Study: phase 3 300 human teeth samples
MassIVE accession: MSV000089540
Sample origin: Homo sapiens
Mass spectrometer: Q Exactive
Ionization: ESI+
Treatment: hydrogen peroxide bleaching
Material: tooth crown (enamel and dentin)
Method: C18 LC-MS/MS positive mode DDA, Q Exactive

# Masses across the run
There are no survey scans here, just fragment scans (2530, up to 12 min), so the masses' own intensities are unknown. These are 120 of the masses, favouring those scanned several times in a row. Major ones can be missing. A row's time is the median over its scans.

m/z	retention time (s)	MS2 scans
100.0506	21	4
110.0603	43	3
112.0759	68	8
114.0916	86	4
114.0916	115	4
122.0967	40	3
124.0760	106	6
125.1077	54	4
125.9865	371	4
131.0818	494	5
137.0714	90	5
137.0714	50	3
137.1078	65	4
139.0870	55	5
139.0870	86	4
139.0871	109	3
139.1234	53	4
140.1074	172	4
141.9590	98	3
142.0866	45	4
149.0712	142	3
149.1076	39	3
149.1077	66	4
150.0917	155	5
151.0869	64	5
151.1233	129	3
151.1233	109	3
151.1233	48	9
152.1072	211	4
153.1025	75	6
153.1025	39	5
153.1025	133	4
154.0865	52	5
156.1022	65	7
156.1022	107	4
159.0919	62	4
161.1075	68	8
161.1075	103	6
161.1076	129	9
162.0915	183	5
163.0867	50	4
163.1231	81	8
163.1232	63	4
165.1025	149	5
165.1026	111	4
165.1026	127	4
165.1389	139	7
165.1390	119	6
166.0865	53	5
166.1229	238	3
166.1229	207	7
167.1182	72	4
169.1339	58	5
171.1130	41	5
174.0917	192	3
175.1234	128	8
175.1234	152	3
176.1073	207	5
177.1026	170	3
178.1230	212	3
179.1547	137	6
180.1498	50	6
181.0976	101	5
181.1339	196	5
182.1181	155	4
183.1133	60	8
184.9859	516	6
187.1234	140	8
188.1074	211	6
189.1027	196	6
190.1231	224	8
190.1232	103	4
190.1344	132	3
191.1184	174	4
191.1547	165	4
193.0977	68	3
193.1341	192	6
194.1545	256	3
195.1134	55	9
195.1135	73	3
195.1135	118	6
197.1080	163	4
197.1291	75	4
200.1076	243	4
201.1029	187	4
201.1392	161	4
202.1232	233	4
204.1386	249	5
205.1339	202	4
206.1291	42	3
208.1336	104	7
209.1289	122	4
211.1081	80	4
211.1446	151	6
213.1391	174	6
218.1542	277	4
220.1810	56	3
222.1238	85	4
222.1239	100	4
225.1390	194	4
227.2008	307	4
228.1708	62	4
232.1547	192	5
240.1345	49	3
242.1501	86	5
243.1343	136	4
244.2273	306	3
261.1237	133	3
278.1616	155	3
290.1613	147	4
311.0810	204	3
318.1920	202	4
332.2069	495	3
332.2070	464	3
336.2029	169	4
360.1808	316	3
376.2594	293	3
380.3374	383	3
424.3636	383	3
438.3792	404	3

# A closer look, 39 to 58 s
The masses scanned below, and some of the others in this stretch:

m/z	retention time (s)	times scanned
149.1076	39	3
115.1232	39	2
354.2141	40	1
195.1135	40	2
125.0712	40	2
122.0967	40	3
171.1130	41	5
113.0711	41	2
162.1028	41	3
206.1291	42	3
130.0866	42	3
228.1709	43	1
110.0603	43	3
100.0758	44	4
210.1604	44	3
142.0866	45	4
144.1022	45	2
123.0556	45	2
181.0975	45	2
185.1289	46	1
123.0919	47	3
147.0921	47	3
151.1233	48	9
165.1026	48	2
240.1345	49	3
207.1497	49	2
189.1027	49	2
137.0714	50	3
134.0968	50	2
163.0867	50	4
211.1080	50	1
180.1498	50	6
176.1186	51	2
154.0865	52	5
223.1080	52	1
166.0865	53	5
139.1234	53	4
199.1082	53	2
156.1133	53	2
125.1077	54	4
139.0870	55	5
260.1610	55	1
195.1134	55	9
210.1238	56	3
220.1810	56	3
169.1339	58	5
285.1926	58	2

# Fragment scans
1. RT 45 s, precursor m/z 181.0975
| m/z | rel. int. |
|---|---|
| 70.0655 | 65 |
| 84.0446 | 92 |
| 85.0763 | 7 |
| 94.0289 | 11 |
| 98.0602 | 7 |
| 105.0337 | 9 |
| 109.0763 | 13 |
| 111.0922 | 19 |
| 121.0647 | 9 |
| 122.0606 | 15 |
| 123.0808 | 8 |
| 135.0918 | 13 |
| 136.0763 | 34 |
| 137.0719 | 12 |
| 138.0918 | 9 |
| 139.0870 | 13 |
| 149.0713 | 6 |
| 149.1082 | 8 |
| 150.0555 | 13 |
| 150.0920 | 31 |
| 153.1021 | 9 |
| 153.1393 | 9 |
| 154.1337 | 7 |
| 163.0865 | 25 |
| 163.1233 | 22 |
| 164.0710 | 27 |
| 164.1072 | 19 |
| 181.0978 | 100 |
Ion formula C9H13N2O2+; adduct and structure open.
Peaks: 70.0655 C4H8N+; 84.0446 C4H6NO+ (C5H7NO lost); 85.0763 C4H9N2+ (C5H4O2 lost); 94.0289 C5H4NO+ (C4H9NO lost); 98.0602 C5H8NO+ (C4H5NO lost); 105.0337 C7H5O+ (C2H8N2O lost); 109.0763 C6H9N2+ (C3H4O2 lost); 111.0922 C6H11N2+ (C3H2O2 lost); 121.0647 C8H9O+ (CH4N2O lost); 122.0606 C7H8NO+ (C2H5NO lost); 123.0808 C8H11O+ (CH2N2O lost); 135.0918 C8H11N2+ (CH2O2 lost); 136.0763 C8H10NO+ (CH3NO lost); 137.0719 C7H9N2O+ (C2H4O lost); 138.0918 C8H12NO+ (HNCO lost); 139.0870 C7H11N2O+ (C2H2O lost); 149.0713 C8H9N2O+ (CH4O lost); 150.0555 C8H8NO2+ (CH5N lost); 153.1021 C8H13N2O+ (CO lost); 163.0865 C9H11N2O+ (H2O lost); 164.0710 C9H10NO2+ (NH3 lost); 181.0978 C9H13N2O2+ (precursor)

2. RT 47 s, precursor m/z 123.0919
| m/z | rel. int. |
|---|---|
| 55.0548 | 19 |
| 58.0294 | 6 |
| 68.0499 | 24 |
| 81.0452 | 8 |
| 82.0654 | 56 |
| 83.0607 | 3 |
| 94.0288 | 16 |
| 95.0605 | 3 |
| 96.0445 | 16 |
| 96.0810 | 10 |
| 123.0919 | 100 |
Ion formula C7H11N2+; adduct and structure open.
Peaks: 55.0548 C4H7+ (C3H4N2 lost); 68.0499 C4H6N+ (C3H5N lost); 81.0452 C4H5N2+ (C3H6 lost); 82.0654 C5H8N+ (C2H3N lost); 83.0607 C4H7N2+ (C3H4 lost); 95.0605 C5H7N2+ (C2H4 lost); 96.0810 C6H10N+ (HCN lost); 123.0919 C7H11N2+ (precursor)

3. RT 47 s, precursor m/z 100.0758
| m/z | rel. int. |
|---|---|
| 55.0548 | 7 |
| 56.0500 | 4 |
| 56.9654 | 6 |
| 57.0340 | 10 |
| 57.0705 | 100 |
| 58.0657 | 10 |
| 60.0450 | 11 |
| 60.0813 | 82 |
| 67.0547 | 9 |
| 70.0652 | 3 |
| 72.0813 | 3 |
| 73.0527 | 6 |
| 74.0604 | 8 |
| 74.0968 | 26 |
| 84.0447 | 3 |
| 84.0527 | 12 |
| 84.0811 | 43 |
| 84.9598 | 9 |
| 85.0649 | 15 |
Ion formula C5H10NO+; adduct and structure open.
Candidates, with the chance of each: Butyl isocyanate, CCCCN=C=O as [M+H]+: 0.15; Cyclopentenone, O=C1C=CCC1 as [M+NH4]+: 0.04; other: 0.81
Peaks: 55.0548 C4H7+ (CH3NO lost); 56.0500 C3H6N+ (C2H4O lost); 57.0340 C3H5O+ (C2H5N lost); 57.0705 C4H9+ (HNCO lost); 58.0657 C3H8N+ (C2H2O lost); 60.0450 C2H6NO+ (C3H4 lost); 74.0604 C3H8NO+ (C2H2 lost)

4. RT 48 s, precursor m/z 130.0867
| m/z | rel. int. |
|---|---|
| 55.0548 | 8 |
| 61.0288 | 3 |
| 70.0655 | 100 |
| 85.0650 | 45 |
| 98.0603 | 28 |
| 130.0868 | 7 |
Ion formula C6H12NO2+; adduct and structure open. Possibly formed in the source.
Peaks: 55.0548 C4H7+ (C2H5NO2 lost); 70.0655 C4H8N+ (C2H4O2 lost); 85.0650 C5H9O+ (CH3NO lost); 98.0603 C5H8NO+ (CH4O lost); 130.0868 C6H12NO2+ (precursor)

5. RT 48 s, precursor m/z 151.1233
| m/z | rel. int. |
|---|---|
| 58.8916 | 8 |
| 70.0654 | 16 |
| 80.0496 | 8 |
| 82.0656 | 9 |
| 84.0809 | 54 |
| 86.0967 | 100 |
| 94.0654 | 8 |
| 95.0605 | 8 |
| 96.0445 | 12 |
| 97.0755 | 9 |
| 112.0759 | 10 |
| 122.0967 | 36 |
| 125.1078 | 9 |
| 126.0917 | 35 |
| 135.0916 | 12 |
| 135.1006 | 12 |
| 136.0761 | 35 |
Ion formula C9H15N2+; adduct and structure open.
Peaks: 70.0654 C4H8N+ (C5H7N lost); 80.0496 C5H6N+ (C4H9N lost); 82.0656 C5H8N+ (C4H7N lost); 84.0809 C5H10N+ (C4H5N lost); 86.0967 C5H12N+ (C4H3N lost); 94.0654 C6H8N+ (C3H7N lost); 95.0605 C5H7N2+ (C4H8 lost); 97.0755 C5H9N2+ (C4H6 lost); 122.0967 C8H12N+ (CH3N lost); 125.1078 C7H13N2+ (C2H2 lost); 135.0916 C8H11N2+ (CH4 lost)

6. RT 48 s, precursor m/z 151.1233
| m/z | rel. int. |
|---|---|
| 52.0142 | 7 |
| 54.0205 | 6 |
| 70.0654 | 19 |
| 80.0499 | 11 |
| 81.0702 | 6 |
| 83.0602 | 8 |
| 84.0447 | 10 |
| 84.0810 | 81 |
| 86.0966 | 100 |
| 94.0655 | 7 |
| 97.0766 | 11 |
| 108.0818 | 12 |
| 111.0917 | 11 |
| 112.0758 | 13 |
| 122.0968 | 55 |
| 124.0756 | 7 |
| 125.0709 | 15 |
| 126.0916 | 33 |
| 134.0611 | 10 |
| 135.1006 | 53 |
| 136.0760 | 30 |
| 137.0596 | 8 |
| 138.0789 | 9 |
Ion formula C9H15N2+; adduct and structure open.
Peaks: 70.0654 C4H8N+ (C5H7N lost); 80.0499 C5H6N+ (C4H9N lost); 81.0702 C6H9+ (C3H6N2 lost); 83.0602 C4H7N2+ (C5H8 lost); 84.0810 C5H10N+ (C4H5N lost); 86.0966 C5H12N+ (C4H3N lost); 94.0655 C6H8N+ (C3H7N lost); 97.0766 C5H9N2+ (C4H6 lost); 108.0818 C7H10N+ (C2H5N lost); 111.0917 C6H11N2+ (C3H4 lost); 122.0968 C8H12N+ (CH3N lost)

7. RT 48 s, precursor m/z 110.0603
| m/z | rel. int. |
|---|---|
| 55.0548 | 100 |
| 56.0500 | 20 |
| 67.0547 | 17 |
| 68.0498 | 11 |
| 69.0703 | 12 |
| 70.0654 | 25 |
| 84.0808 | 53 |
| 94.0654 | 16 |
Ion formula C6H8NO+; adduct and structure open.
Peaks: 55.0548 C4H7+ (C2HNO lost); 56.0500 C3H6N+ (C3H2O lost); 67.0547 C5H7+ (HNCO lost); 68.0498 C4H6N+ (C2H2O lost)

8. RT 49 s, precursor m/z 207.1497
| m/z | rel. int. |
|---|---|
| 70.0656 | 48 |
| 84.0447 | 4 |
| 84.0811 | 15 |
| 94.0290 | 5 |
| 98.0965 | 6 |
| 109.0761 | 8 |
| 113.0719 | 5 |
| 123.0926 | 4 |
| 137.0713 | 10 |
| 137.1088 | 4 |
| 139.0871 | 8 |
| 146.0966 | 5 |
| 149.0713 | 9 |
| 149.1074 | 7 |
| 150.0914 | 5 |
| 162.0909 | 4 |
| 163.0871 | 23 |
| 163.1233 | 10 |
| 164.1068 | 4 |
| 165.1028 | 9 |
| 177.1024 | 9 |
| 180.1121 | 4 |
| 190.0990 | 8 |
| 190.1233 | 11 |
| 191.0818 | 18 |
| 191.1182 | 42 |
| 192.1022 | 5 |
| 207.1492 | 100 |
Ion formula probably C12H19N2O+.
Peaks: 70.0656 C4H8N+; 84.0447 C4H6NO+; 84.0811 C5H10N+; 94.0290 C5H4NO+; 98.0965 C6H12N+; 109.0761 C6H9N2+ (C6H10O lost); 113.0719 C5H9N2O+ (C7H10 lost); 123.0926 C7H11N2+ (C5H8O lost); 137.0713 C7H9N2O+ (C5H10 lost); 139.0871 C7H11N2O+ (C5H8 lost); 146.0966 C10H12N+ (C2H7NO lost); 149.0713 C8H9N2O+ (C4H10 lost); 149.1074 C9H13N2+ (C3H6O lost); 150.0914 C9H12NO+ (C3H7N lost); 162.0909 C10H12NO+ (C2H7N lost); 163.0871 C9H11N2O+ (C3H8 lost); 163.1233 C10H15N2+ (C2H4O lost); 164.1068 C10H14NO+ (C2H5N lost); 165.1028 C9H13N2O+ (C3H6 lost); 177.1024 C10H13N2O+ (C2H6 lost); 190.1233 C12H16NO+ (NH3 lost); 191.1182 C11H15N2O+ (CH4 lost); 207.1492 C12H19N2O+ (precursor)

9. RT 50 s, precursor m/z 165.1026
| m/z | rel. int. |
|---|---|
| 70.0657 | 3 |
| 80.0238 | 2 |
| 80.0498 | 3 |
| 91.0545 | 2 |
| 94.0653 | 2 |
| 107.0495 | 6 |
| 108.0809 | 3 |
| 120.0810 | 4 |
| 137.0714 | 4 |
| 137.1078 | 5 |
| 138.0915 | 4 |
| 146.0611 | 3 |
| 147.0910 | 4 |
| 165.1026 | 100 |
Ion formula C9H13N2O+; adduct and structure open. Possibly formed in the source.
Peaks: 70.0657 C4H8N+ (C5H5NO lost); 80.0498 C5H6N+ (C4H7NO lost); 91.0545 C7H7+ (C2H6N2O lost); 94.0653 C6H8N+ (C3H5NO lost); 107.0495 C7H7O+ (C2H6N2 lost); 108.0809 C7H10N+ (C2H3NO lost); 120.0810 C8H10N+ (CH3NO lost); 137.0714 C7H9N2O+ (C2H4 lost); 137.1078 C8H13N2+ (CO lost); 138.0915 C8H12NO+ (HCN lost); 165.1026 C9H13N2O+ (precursor)

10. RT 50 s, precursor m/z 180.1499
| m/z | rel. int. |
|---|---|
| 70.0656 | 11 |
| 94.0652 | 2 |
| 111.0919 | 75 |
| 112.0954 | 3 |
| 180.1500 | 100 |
Ion formula C10H18N3+; adduct and structure open.
Peaks: 70.0656 C4H8N+; 111.0919 C6H11N2+ (C4H7N lost); 180.1500 C10H18N3+ (precursor)

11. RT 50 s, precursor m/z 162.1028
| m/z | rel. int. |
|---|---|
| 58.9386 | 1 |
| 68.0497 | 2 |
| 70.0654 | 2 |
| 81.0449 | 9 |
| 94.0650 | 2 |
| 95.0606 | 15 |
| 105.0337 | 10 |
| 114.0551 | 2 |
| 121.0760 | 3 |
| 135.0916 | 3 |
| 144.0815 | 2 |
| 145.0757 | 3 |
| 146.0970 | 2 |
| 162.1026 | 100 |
Ion formula C9H12N3+; adduct and structure open.
Peaks: 68.0497 C4H6N+ (C5H6N2 lost); 70.0654 C4H8N+ (C5H4N2 lost); 81.0449 C4H5N2+ (C5H7N lost); 94.0650 C6H8N+ (C3H4N2 lost); 95.0606 C5H7N2+ (C4H5N lost); 121.0760 C7H9N2+ (C2H3N lost); 135.0916 C8H11N2+ (HCN lost); 145.0757 C9H9N2+ (NH3 lost); 162.1026 C9H12N3+ (precursor)

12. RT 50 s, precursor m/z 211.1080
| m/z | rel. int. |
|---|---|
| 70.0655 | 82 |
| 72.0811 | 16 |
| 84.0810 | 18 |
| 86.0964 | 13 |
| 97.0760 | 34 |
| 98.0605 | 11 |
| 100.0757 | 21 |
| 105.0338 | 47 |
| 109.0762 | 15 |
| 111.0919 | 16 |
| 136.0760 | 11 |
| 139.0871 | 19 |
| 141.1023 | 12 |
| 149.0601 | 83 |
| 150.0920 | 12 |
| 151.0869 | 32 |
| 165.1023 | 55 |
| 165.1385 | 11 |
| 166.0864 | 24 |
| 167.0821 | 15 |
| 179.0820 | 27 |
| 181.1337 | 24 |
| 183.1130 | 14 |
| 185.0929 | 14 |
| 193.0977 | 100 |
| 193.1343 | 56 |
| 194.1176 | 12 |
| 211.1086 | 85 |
Likely formula C10H14N2O3 ([M+H]+, ion C10H15N2O3+).
Peaks: 70.0655 C4H8N+; 72.0811 C4H10N+; 84.0810 C5H10N+; 86.0964 C5H12N+; 97.0760 C5H9N2+; 98.0605 C5H8NO+; 100.0757 C5H10NO+; 105.0338 C7H5O+; 109.0762 C6H9N2+; 111.0919 C6H11N2+; 136.0760 C8H10NO+ (C2H5NO2 lost); 139.0871 C7H11N2O+ (C3H4O2 lost); 141.1023 C7H13N2O+ (C3H2O2 lost); 149.0601 C9H9O2+ (CH6N2O lost); 150.0920 C9H12NO+ (CH3NO2 lost); 151.0869 C8H11N2O+ (C2H4O2 lost); 165.1023 C9H13N2O+ (CH2O2 lost); 166.0864 C9H12NO2+ (CH3NO lost); 167.0821 C8H11N2O2+ (C2H4O lost); 179.0820 C9H11N2O2+ (CH4O lost); 183.1130 C9H15N2O2+ (CO lost); 185.0929 C8H13N2O3+ (C2H2 lost); 193.0977 C10H13N2O2+ (H2O lost); 211.1086 C10H15N2O3+ (precursor)

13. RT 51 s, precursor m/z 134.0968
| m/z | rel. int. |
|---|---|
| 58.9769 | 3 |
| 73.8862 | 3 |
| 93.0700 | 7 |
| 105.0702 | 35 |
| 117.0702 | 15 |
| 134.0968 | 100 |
Ion formula C9H12N+; adduct and structure open. Possibly formed in the source.
Peaks: 93.0700 C7H9+ (C2H3N lost); 105.0702 C8H9+ (CH3N lost); 117.0702 C9H9+ (NH3 lost); 134.0968 C9H12N+ (precursor)

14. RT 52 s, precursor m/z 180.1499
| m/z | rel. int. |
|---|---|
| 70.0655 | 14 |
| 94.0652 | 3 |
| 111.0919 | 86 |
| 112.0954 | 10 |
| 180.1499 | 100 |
Ion formula C10H18N3+; adduct and structure open.
Peaks: 70.0655 C4H8N+; 111.0919 C6H11N2+ (C4H7N lost); 180.1499 C10H18N3+ (precursor)

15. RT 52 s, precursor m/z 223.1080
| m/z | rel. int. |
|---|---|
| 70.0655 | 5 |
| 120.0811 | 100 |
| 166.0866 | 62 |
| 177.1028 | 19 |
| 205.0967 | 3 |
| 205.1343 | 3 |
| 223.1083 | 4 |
Glycyl-L-phenylalanine, C11H14N2O3, [M+H]+, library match (level 2). SMILES NCC(=O)NC(Cc1ccccc1)C(=O)O Stereochemistry is not determined. Belongs to Carboxylic acids and derivatives.
Peaks: 120.0811 C8H10N+ phenylalanine immonium; 166.0866 C9H12NO2+ from *NC(Cc1ccccc1)C(=O)O; 177.1028 C10H13N2O+ (CH2O2 lost); 205.0967 C11H13N2O2+ (H2O lost); 223.1083 C11H15N2O3+ (precursor)

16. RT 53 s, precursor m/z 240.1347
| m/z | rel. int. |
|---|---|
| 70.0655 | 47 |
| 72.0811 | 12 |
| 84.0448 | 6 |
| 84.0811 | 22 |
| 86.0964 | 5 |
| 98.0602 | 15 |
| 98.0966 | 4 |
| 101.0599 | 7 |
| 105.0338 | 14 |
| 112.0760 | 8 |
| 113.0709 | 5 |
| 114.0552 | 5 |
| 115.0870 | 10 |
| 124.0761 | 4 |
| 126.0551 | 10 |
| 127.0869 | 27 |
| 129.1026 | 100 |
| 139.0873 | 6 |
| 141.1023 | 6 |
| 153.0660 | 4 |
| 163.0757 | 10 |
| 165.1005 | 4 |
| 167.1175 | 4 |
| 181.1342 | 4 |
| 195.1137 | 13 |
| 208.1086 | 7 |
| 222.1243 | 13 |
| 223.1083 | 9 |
Appears at about the same time as scan 15, and together they fit one molecule, C11H14N2O3, as [M+H]+ there and [M+NH4]+ here. So this ion is probably C11H18N3O3+.
Candidates for C11H17N3O3 [M+H]+, with the chance of each: O=C1CCC(C(=O)NCC(=O)N2CCCC2)N1: 0.20; other: 0.80
Peaks: 70.0655 C4H8N+; 72.0811 C4H10N+; 84.0448 C4H6NO+; 84.0811 C5H10N+; 86.0964 C5H12N+; 98.0602 C5H8NO+; 98.0966 C6H12N+; 101.0599 C5H9O2+; 105.0338 C7H5O+; 112.0760 C6H10NO+; 113.0709 C5H9N2O+; 114.0552 C5H8NO2+; 115.0870 C5H11N2O+; 124.0761 C7H10NO+; 126.0551 C6H8NO2+; 127.0869 C6H11N2O+; 129.1026 C6H13N2O+; 139.0873 C7H11N2O+; 141.1023 C7H13N2O+ (C4H5NO2 lost); 153.0660 C7H9N2O2+ (C4H9NO lost); 163.0757 C10H11O2+ (CH7N3O lost); 181.1342 C10H17N2O+ (CHNO2 lost); 195.1137 C10H15N2O2+ (CH3NO lost); 208.1086 C10H14N3O2+ (CH4O lost); 222.1243 C11H16N3O2+ (H2O lost); 223.1083 C11H15N2O3+ (NH3 lost)

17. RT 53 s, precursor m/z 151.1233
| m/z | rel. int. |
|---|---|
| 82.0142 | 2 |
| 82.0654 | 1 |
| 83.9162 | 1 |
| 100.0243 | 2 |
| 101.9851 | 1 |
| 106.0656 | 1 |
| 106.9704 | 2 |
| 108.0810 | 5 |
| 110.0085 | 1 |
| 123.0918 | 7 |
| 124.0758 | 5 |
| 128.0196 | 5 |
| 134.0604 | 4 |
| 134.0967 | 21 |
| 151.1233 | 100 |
Ion formula C9H15N2+; adduct and structure open.
Peaks: 82.0654 C5H8N+ (C4H7N lost); 106.0656 C7H8N+ (C2H7N lost); 108.0810 C7H10N+ (C2H5N lost); 123.0918 C7H11N2+ (C2H4 lost); 134.0967 C9H12N+ (NH3 lost); 151.1233 C9H15N2+ (precursor)

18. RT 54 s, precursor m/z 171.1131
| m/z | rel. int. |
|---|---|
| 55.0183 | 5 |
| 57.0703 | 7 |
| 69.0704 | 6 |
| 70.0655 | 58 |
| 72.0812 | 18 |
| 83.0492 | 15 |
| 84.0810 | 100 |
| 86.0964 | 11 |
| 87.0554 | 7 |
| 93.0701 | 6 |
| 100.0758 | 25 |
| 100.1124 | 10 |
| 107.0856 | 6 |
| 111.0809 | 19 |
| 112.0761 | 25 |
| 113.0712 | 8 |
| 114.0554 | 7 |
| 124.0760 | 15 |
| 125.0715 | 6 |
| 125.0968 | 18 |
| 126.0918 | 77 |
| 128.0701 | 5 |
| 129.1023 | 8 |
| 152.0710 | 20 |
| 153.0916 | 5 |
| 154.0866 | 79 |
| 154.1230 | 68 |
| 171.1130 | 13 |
Ion formula C8H15N2O2+; adduct and structure open.
Peaks: 55.0183 C3H3O+; 57.0703 C4H9+; 69.0704 C5H9+; 70.0655 C4H8N+; 72.0812 C4H10N+ (C4H5NO2 lost); 83.0492 C5H7O+ (C3H8N2O lost); 84.0810 C5H10N+ (C3H5NO2 lost); 86.0964 C5H12N+ (C3H3NO2 lost); 87.0554 C3H7N2O+ (C5H8O lost); 93.0701 C7H9+ (CH6N2O2 lost); 100.0758 C5H10NO+ (C3H5NO lost); 100.1124 C6H14N+ (C2HNO2 lost); 111.0809 C7H11O+ (CH4N2O lost); 112.0761 C6H10NO+ (C2H5NO lost); 113.0712 C5H9N2O+ (C3H6O lost); 114.0554 C5H8NO2+ (C3H7N lost); 124.0760 C7H10NO+ (CH5NO lost); 125.0715 C6H9N2O+ (C2H6O lost); 126.0918 C7H12NO+ (CH3NO lost); 128.0701 C6H10NO2+ (C2H5N lost); 129.1023 C6H13N2O+ (C2H2O lost); 154.0866 C8H12NO2+ (NH3 lost); 171.1130 C8H15N2O2+ (precursor)

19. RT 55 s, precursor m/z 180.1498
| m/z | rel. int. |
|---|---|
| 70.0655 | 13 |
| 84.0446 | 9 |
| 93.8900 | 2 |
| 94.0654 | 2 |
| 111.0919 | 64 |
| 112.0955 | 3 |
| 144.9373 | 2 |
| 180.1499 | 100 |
Ion formula C10H18N3+; adduct and structure open.
Peaks: 70.0655 C4H8N+; 111.0919 C6H11N2+ (C4H7N lost); 180.1499 C10H18N3+ (precursor)

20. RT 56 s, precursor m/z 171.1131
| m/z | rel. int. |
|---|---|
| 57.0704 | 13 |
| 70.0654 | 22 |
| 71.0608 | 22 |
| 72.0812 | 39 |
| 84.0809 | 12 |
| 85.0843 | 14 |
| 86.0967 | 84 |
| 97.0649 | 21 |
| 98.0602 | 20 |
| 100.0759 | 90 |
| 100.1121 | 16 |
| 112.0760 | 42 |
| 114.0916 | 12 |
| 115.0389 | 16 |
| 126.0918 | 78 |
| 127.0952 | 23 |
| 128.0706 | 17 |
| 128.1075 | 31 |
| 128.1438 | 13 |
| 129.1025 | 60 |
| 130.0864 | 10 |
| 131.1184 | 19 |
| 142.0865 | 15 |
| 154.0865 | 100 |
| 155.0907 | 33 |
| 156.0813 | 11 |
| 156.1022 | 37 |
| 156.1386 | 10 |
Ion formula C8H15N2O2+; adduct and structure open.
Peaks: 57.0704 C4H9+; 70.0654 C4H8N+; 71.0608 C3H7N2+; 72.0812 C4H10N+ (C4H5NO2 lost); 84.0809 C5H10N+ (C3H5NO2 lost); 86.0967 C5H12N+ (C3H3NO2 lost); 97.0649 C6H9O+ (C2H6N2O lost); 98.0602 C5H8NO+ (C3H7NO lost); 100.0759 C5H10NO+ (C3H5NO lost); 100.1121 C6H14N+ (C2HNO2 lost); 112.0760 C6H10NO+ (C2H5NO lost); 114.0916 C6H12NO+ (C2H3NO lost); 126.0918 C7H12NO+ (CH3NO lost); 128.0706 C6H10NO2+ (C2H5N lost); 128.1075 C7H14NO+ (HNCO lost); 129.1025 C6H13N2O+ (C2H2O lost); 130.0864 C6H12NO2+ (C2H3N lost); 142.0865 C7H12NO2+ (CH3N lost); 154.0865 C8H12NO2+ (NH3 lost)

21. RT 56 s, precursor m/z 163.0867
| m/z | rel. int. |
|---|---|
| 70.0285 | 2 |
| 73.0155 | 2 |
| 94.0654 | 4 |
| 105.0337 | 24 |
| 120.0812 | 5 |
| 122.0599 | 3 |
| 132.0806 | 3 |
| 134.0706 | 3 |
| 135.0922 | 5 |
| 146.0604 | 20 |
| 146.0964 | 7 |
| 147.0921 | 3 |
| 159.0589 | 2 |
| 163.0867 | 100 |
Ion formula C9H11N2O+; adduct and structure open.
Peaks: 70.0285 C3H4NO+ (C6H7N lost); 94.0654 C6H8N+ (C3H3NO lost); 105.0337 C7H5O+ (C2H6N2 lost); 120.0812 C8H10N+ (HNCO lost); 122.0599 C7H8NO+ (C2H3N lost); 135.0922 C8H11N2+ (CO lost); 146.0604 C9H8NO+ (NH3 lost); 163.0867 C9H11N2O+ (precursor)

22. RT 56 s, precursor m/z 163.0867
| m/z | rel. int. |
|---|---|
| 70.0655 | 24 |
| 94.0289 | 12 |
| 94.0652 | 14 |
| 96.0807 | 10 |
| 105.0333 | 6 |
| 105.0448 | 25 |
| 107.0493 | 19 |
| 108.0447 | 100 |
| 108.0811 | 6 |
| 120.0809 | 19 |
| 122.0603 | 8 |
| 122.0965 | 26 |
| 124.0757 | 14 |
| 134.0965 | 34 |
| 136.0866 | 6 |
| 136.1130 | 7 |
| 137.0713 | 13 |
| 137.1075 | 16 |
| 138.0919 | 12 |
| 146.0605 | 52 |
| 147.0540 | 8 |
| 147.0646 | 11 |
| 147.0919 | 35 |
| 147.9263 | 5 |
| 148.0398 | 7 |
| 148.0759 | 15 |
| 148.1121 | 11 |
Ion formula C9H11N2O+; adduct and structure open.
Peaks: 70.0655 C4H8N+ (C5H3NO lost); 94.0289 C5H4NO+ (C4H7N lost); 94.0652 C6H8N+ (C3H3NO lost); 96.0807 C6H10N+ (C3HNO lost); 105.0333 C7H5O+ (C2H6N2 lost); 105.0448 C6H5N2+ (C3H6O lost); 107.0493 C7H7O+ (C2H4N2 lost); 108.0447 C6H6NO+ (C3H5N lost); 108.0811 C7H10N+ (C2HNO lost); 120.0809 C8H10N+ (HNCO lost); 122.0603 C7H8NO+ (C2H3N lost); 124.0757 C7H10NO+ (C2HN lost); 137.0713 C7H9N2O+ (C2H2 lost); 146.0605 C9H8NO+ (NH3 lost)

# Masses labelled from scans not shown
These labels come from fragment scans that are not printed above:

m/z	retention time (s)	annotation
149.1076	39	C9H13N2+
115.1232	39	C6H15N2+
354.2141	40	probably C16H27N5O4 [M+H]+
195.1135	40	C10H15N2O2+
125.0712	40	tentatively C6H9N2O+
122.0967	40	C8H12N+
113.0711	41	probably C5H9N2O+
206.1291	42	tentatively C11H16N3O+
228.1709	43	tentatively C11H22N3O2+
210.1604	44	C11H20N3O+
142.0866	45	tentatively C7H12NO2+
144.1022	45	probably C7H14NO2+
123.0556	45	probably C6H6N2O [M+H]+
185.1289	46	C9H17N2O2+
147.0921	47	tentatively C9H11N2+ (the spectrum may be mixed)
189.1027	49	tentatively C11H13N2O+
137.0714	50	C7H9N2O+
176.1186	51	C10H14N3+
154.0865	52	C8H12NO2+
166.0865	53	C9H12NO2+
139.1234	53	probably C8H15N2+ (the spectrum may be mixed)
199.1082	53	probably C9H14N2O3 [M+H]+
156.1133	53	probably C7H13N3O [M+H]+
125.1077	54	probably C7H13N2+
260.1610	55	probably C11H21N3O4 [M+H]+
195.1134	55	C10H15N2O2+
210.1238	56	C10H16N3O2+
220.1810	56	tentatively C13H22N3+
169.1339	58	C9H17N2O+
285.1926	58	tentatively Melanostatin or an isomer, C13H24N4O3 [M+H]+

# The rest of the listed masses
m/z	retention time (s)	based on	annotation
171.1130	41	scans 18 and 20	C8H15N2O2+
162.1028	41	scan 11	C9H12N3+
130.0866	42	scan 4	C6H12NO2+
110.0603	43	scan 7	C6H8NO+
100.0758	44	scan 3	C5H10NO+
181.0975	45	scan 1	C9H13N2O2+
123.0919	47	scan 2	C7H11N2+
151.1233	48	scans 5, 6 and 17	C9H15N2+
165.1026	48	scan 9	C9H13N2O+
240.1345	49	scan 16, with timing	probably [M+NH4]+ of the molecule that gives 223.1080 (putatively Glycyl-L-phenylalanine)
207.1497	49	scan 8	tentatively C12H19N2O+
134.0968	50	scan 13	C9H12N+
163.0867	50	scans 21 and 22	C9H11N2O+
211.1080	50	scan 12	probably C10H14N2O3 [M+H]+
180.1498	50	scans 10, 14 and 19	C10H18N3+
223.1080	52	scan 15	putatively Glycyl-L-phenylalanine, C11H14N2O3 [M+H]+
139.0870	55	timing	probably [M+H-NH3]+ of the molecule that gives 156.1133 (C7H13N3O)

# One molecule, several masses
- At 52 s, 2 masses probably come from one molecule, putatively Glycyl-L-phenylalanine (C11H14N2O3): 223.1080 [M+H]+ and 240.1345 [M+NH4]+.
- At 53 s, 2 masses probably come from one molecule, C7H13N3O: 156.1133 [M+H]+ and 139.0870 [M+H-NH3]+.